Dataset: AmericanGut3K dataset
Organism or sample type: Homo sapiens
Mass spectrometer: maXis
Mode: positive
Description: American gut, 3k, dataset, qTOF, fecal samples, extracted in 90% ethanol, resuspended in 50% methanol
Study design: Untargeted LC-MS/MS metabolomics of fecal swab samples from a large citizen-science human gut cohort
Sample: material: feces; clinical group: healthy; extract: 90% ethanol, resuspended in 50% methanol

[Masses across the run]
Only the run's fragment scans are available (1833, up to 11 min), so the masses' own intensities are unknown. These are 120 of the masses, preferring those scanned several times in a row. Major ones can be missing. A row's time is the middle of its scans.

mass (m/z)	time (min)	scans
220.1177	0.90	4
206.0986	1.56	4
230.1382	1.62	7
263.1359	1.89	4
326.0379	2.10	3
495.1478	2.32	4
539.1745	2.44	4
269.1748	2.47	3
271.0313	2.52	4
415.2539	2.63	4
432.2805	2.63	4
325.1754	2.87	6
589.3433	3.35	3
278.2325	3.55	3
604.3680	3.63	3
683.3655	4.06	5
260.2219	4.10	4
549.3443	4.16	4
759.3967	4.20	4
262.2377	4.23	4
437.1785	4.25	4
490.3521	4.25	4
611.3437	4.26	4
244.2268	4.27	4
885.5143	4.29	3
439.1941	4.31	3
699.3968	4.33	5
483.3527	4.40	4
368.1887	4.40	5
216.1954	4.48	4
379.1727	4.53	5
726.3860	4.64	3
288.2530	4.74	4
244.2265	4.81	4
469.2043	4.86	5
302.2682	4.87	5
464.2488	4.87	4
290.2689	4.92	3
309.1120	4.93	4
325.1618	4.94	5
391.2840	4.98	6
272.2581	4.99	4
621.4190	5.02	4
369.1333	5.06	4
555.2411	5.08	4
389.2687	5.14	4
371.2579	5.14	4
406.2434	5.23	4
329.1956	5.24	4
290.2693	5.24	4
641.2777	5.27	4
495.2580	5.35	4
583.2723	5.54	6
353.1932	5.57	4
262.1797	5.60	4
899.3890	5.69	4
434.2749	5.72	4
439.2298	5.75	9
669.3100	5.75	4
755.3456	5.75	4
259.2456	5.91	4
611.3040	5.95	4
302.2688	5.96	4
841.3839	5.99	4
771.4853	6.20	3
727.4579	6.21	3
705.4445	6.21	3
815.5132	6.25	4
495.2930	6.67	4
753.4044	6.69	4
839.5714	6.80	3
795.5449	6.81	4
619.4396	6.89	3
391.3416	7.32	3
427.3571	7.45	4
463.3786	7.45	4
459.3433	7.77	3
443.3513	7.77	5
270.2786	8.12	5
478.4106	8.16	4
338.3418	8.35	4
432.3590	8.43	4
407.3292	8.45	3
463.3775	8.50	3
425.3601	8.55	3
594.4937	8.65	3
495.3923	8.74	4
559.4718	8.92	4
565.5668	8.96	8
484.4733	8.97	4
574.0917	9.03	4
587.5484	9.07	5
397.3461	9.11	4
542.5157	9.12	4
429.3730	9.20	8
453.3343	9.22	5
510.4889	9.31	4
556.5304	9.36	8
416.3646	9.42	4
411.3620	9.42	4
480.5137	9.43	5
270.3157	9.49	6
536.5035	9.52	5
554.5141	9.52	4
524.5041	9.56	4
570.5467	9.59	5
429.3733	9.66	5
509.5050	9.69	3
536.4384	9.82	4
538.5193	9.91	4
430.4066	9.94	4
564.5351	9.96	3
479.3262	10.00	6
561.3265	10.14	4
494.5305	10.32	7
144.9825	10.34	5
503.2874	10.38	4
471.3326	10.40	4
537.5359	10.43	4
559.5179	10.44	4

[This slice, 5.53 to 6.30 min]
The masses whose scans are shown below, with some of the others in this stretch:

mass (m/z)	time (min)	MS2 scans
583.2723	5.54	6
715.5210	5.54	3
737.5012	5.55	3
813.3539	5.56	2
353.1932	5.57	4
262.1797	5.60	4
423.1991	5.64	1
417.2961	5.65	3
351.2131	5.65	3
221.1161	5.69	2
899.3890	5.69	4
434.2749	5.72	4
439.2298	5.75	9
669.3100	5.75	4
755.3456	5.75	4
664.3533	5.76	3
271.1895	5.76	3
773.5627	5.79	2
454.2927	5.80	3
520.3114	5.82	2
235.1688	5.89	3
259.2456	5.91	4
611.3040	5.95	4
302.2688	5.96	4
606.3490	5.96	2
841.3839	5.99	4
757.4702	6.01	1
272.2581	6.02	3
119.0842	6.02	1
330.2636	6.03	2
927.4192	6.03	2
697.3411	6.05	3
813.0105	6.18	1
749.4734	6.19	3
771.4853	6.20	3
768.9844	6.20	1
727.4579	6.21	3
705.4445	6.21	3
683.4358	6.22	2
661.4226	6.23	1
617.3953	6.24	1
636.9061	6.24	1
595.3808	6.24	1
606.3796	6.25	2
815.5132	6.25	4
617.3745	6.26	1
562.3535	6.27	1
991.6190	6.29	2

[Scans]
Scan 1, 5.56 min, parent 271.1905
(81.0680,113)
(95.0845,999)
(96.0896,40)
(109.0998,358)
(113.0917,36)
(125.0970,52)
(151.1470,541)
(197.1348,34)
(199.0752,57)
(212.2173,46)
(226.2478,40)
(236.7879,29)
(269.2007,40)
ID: C15H27O4+; most likely C15H26O4 as [M+H]+. No structure assigned.
Fragment ions:
- 151.1470 C11H19+
- 109.0998 C8H13+
- 95.0845 C7H11+

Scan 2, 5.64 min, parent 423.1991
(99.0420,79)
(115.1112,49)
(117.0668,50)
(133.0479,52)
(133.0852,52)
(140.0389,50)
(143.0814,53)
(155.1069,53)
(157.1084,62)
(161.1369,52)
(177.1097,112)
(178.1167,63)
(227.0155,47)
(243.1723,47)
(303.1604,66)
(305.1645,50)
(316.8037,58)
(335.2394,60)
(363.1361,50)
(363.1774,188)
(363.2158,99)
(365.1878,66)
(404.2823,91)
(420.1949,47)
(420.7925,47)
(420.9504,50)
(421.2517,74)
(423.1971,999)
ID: Mass differences fit C2H4O2 to 363.1774. Small ions: 155.1069 C9H15O2+. No formula scored well. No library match.

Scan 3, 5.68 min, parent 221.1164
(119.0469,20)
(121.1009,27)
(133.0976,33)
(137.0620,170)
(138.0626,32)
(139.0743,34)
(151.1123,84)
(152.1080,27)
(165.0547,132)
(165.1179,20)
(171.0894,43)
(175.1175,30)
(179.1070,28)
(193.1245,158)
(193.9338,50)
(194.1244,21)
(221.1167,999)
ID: Tentative composition C13H17O3+. This scan alone may not settle the call.

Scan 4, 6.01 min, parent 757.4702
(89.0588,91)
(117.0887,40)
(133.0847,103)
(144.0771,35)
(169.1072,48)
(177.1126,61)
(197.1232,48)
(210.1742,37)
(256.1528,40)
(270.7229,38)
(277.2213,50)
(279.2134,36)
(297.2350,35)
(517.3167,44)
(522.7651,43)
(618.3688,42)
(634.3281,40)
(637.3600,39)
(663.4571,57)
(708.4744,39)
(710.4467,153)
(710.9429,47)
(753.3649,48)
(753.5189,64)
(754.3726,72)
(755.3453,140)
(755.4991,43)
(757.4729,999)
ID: Small ions: 169.1072 C7H13N4O+, 89.0588 C4H9O2+. Possible markers: 89.0588 (polyethylene glycol unit). No formula scored well. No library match.

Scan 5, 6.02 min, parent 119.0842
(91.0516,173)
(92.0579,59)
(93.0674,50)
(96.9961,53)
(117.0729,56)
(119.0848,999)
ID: The ion is C9H11+.

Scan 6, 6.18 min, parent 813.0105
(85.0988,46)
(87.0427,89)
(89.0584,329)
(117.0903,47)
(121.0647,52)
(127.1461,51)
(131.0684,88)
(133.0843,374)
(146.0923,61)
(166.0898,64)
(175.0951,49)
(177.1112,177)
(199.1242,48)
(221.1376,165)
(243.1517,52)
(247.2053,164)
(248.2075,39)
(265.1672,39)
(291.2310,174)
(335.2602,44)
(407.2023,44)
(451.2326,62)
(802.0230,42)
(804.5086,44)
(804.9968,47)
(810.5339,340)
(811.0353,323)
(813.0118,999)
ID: Small ions: 121.0647 C8H9O+, 89.0584 C4H9O2+, 87.0427 C4H7O2+. Possible markers: 89.0584 (polyethylene glycol unit). No formula scored well. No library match.

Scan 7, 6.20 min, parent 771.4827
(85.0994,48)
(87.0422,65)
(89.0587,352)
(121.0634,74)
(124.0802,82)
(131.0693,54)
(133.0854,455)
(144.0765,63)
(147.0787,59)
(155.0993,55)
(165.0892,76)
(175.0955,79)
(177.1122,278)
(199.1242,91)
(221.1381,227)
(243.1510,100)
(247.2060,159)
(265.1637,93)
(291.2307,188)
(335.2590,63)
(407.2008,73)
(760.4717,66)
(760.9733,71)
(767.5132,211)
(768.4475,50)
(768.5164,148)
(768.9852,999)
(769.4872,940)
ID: Tentative composition C39H72NaO13+. This scan alone may not settle the call.

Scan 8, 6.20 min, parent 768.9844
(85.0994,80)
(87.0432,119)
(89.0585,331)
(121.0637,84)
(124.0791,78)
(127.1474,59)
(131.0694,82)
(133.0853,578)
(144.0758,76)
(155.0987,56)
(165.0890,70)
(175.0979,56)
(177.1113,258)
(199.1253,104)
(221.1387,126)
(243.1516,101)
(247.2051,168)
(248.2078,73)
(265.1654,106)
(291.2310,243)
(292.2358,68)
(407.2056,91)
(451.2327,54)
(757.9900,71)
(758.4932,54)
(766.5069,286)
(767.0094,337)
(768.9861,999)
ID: Small ions: 144.0758 C5H10N3O2+, 127.1474 C9H19+, 89.0585 C4H9O2+, 87.0432 C4H7O2+. Possible markers: 89.0585 (polyethylene glycol unit). No formula scored well. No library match.

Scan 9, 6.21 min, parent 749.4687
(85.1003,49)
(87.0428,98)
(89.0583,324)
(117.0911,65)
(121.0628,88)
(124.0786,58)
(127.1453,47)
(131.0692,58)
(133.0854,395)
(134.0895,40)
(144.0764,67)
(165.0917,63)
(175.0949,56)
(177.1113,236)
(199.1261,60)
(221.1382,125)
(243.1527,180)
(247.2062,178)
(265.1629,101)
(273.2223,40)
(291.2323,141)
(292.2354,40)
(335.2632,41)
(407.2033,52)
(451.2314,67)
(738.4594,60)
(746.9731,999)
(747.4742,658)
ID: Small ions: 117.0911 C6H13O2+, 87.0428 C4H7O2+. No formula scored well. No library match.

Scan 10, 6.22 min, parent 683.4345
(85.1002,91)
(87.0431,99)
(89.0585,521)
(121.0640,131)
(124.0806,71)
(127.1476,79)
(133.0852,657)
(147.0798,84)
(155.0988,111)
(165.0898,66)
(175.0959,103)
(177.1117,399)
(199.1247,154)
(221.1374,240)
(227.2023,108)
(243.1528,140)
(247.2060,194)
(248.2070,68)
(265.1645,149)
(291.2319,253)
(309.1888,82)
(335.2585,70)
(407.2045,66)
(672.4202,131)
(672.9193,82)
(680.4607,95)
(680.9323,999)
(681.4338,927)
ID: Small ions: 127.1476 C9H19+, 89.0585 C4H9O2+, 87.0431 C4H7O2+, 85.1002 C6H13+. Possible markers: 89.0585 (polyethylene glycol unit). No formula scored well. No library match.

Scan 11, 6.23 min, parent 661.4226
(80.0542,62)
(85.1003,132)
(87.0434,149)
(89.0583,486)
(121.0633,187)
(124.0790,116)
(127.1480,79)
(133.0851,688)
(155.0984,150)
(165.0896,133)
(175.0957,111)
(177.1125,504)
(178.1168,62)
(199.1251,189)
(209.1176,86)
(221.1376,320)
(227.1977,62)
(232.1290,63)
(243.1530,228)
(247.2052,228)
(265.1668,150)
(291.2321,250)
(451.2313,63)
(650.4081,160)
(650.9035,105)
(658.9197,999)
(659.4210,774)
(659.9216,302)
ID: Small ions: 127.1480 C9H19+, 87.0434 C4H7O2+, 85.1003 C6H13+. No formula scored well. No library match.

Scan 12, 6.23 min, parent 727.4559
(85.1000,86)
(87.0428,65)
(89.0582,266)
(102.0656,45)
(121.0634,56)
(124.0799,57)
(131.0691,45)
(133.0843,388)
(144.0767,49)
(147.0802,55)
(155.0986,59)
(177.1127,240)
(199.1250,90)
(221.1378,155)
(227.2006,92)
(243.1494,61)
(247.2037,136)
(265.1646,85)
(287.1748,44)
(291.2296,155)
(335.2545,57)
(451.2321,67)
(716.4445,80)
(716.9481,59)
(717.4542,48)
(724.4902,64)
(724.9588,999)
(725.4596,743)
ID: Small ions: 87.0428 C4H7O2+, 85.1000 C6H13+. No formula scored well. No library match.

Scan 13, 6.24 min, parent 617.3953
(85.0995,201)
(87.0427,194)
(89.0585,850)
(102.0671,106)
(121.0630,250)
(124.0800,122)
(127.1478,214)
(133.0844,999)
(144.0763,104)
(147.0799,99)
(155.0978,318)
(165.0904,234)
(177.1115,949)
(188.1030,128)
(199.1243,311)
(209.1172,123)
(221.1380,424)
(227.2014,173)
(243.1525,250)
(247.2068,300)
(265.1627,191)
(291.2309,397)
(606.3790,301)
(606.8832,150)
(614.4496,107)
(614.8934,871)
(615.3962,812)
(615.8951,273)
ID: Small ions: 127.1478 C9H19+, 89.0585 C4H9O2+. Possible markers: 89.0585 (polyethylene glycol unit). No formula scored well. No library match.

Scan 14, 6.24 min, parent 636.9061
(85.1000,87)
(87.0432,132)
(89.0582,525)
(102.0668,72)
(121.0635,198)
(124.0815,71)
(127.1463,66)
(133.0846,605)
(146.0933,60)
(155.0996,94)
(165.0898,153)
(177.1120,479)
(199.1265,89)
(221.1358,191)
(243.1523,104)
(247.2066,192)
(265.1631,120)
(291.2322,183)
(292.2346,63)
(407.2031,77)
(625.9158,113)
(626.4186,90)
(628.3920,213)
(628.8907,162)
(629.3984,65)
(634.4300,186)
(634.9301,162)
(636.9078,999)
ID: Small ions: 87.0432 C4H7O2+, 85.1000 C6H13+. No formula scored well. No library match.

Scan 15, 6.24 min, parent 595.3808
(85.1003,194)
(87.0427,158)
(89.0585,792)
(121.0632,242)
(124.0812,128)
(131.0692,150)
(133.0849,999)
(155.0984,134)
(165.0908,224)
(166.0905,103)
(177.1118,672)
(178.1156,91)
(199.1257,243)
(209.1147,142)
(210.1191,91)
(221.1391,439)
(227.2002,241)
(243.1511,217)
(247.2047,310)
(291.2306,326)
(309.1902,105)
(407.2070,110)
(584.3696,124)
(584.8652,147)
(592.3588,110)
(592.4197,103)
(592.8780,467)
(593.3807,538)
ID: C31H56NaO9+; most likely C31H56O9 as [M+Na]+. No structure assigned.
Chance of each structure for C31H56O9 [M+Na]+:
- CCCCCCCCCc1ccc(OCCOCCOCCOCCOCCOCCOCCOCCO)cc1: 0.31
- CCCCCCC(C)(C)c1ccc(OCCOCCOCCOCCOCCOCCOCCOCCO)cc1: 0.17
- something else: 0.52
Fragment ions:
- 309.1902 C14H29O7+
- 291.2306 C19H31O2+
- 247.2047 C17H27O+
- 227.2002 C14H27O2+
- 209.1147 C10H18NaO3+
- 165.0908 C10H13O2+
- 131.0692 C6H11O3+
- 85.1003 C6H13+

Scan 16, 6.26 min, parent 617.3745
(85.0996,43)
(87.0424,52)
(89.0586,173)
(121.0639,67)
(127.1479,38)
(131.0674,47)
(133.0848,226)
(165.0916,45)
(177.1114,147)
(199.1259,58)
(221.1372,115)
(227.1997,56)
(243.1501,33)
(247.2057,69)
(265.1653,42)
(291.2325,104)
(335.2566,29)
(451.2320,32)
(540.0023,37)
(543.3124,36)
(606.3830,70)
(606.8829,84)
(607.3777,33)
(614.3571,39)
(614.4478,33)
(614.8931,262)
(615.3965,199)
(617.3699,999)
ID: Small ions: 127.1479 C9H19+, 89.0586 C4H9O2+. Possible markers: 89.0586 (polyethylene glycol unit). No formula scored well. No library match.

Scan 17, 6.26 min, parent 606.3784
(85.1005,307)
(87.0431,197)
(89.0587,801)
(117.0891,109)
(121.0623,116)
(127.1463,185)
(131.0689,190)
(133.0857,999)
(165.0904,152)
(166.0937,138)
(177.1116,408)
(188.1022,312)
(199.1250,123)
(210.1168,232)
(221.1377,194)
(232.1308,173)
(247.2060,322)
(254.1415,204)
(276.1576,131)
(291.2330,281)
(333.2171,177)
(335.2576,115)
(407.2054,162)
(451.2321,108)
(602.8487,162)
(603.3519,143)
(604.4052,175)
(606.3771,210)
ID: Small ions: 89.0587 C4H9O2+, 87.0431 C4H7O2+, 85.1005 C6H13+. Possible markers: 89.0587 (polyethylene glycol unit). No formula scored well. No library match.

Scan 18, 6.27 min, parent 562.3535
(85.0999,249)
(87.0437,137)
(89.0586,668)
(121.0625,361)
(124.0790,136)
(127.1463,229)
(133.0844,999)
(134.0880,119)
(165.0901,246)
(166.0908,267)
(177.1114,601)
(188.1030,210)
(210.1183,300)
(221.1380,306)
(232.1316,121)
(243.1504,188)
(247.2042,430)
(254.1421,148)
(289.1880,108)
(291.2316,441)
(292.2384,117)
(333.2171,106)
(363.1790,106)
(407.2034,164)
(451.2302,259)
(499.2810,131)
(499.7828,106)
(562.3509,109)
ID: Tentative composition C26H53NNaO10+. This ion alone may not settle the call.
Fragment ions:
- 562.3509 C26H53NNaO10+ (precursor)
- 292.2384 C19H32O2+•
- 291.2316 C19H31O2+
- 247.2042 C17H27O+
- 232.1316 C14H18NO2+
- 221.1380 C10H21O5+
- 177.1114 C8H17O4+
- 165.0901 C10H13O2+
- 121.0625 C6H10NaO+
- 89.0586 C4H9O2+
- 87.0437 C4H7O2+
- 85.0999 C6H13+

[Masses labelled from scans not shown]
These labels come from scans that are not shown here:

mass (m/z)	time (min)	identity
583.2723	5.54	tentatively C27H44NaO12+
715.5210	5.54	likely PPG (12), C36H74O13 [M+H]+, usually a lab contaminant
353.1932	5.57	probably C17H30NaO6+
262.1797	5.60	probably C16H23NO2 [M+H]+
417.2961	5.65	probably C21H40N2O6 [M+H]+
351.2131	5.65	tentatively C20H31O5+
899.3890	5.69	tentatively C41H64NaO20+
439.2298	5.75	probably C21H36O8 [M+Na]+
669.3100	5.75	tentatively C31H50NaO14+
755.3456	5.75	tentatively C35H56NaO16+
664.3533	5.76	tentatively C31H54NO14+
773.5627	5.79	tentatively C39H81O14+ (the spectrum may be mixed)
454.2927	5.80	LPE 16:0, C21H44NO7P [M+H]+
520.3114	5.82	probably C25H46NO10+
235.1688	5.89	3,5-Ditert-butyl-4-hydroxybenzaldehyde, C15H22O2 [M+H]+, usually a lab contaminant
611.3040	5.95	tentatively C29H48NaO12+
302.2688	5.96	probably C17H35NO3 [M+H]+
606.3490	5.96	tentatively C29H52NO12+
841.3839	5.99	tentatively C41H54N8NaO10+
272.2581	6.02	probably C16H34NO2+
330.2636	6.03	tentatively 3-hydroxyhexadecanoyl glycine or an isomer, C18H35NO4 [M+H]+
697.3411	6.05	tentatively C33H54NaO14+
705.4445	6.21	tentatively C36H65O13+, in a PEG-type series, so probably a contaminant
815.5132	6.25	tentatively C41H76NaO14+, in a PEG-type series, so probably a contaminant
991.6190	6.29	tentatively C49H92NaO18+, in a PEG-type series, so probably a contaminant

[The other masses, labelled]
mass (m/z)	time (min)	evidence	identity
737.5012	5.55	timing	probably [M+Na]+ of the molecule that gives 715.5210 (likely PPG (12)), usually a lab contaminant
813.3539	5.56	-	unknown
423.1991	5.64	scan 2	unknown
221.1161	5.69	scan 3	tentatively C13H17O3+
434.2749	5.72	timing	probably [M+NH4]+ of the molecule that gives 439.2298 (C21H36O8)
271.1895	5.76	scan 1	probably C15H26O4 [M+H]+
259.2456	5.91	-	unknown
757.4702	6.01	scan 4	unknown
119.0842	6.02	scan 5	probably C9H11+
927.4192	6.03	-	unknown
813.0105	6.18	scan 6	unknown
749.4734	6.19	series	likely a PEG-type polymer or detergent, in a series with steps of C2H4O
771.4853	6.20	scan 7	tentatively C39H72NaO13+, in a PEG-type series, so probably a contaminant
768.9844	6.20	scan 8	unknown
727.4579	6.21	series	likely a PEG-type polymer or detergent, in a series with steps of C2H4O
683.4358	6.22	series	likely a PEG-type polymer or detergent, in a series with steps of C2H4O
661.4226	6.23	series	likely a PEG-type polymer or detergent, in a series with steps of C2H4O
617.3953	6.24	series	likely a PEG-type polymer or detergent, in a series with steps of C2H4O
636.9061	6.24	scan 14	unknown
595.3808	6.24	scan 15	probably C31H56O9 [M+Na]+
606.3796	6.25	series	likely a PEG-type polymer or detergent, in a series with steps of C2H4O
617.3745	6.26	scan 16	unknown
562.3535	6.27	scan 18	tentatively C26H53NNaO10+, in a PEG-type series, so probably a contaminant

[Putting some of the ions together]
- At 5.54 min, 2 masses probably come from one molecule, likely PPG (12) (C36H74O13), usually a lab contaminant: 715.5210 [M+H]+ and 737.5012 [M+Na]+.
- At 5.75 min, 2 masses probably come from one molecule, C21H36O8: 439.2298 [M+Na]+ and 434.2749 [M+NH4]+.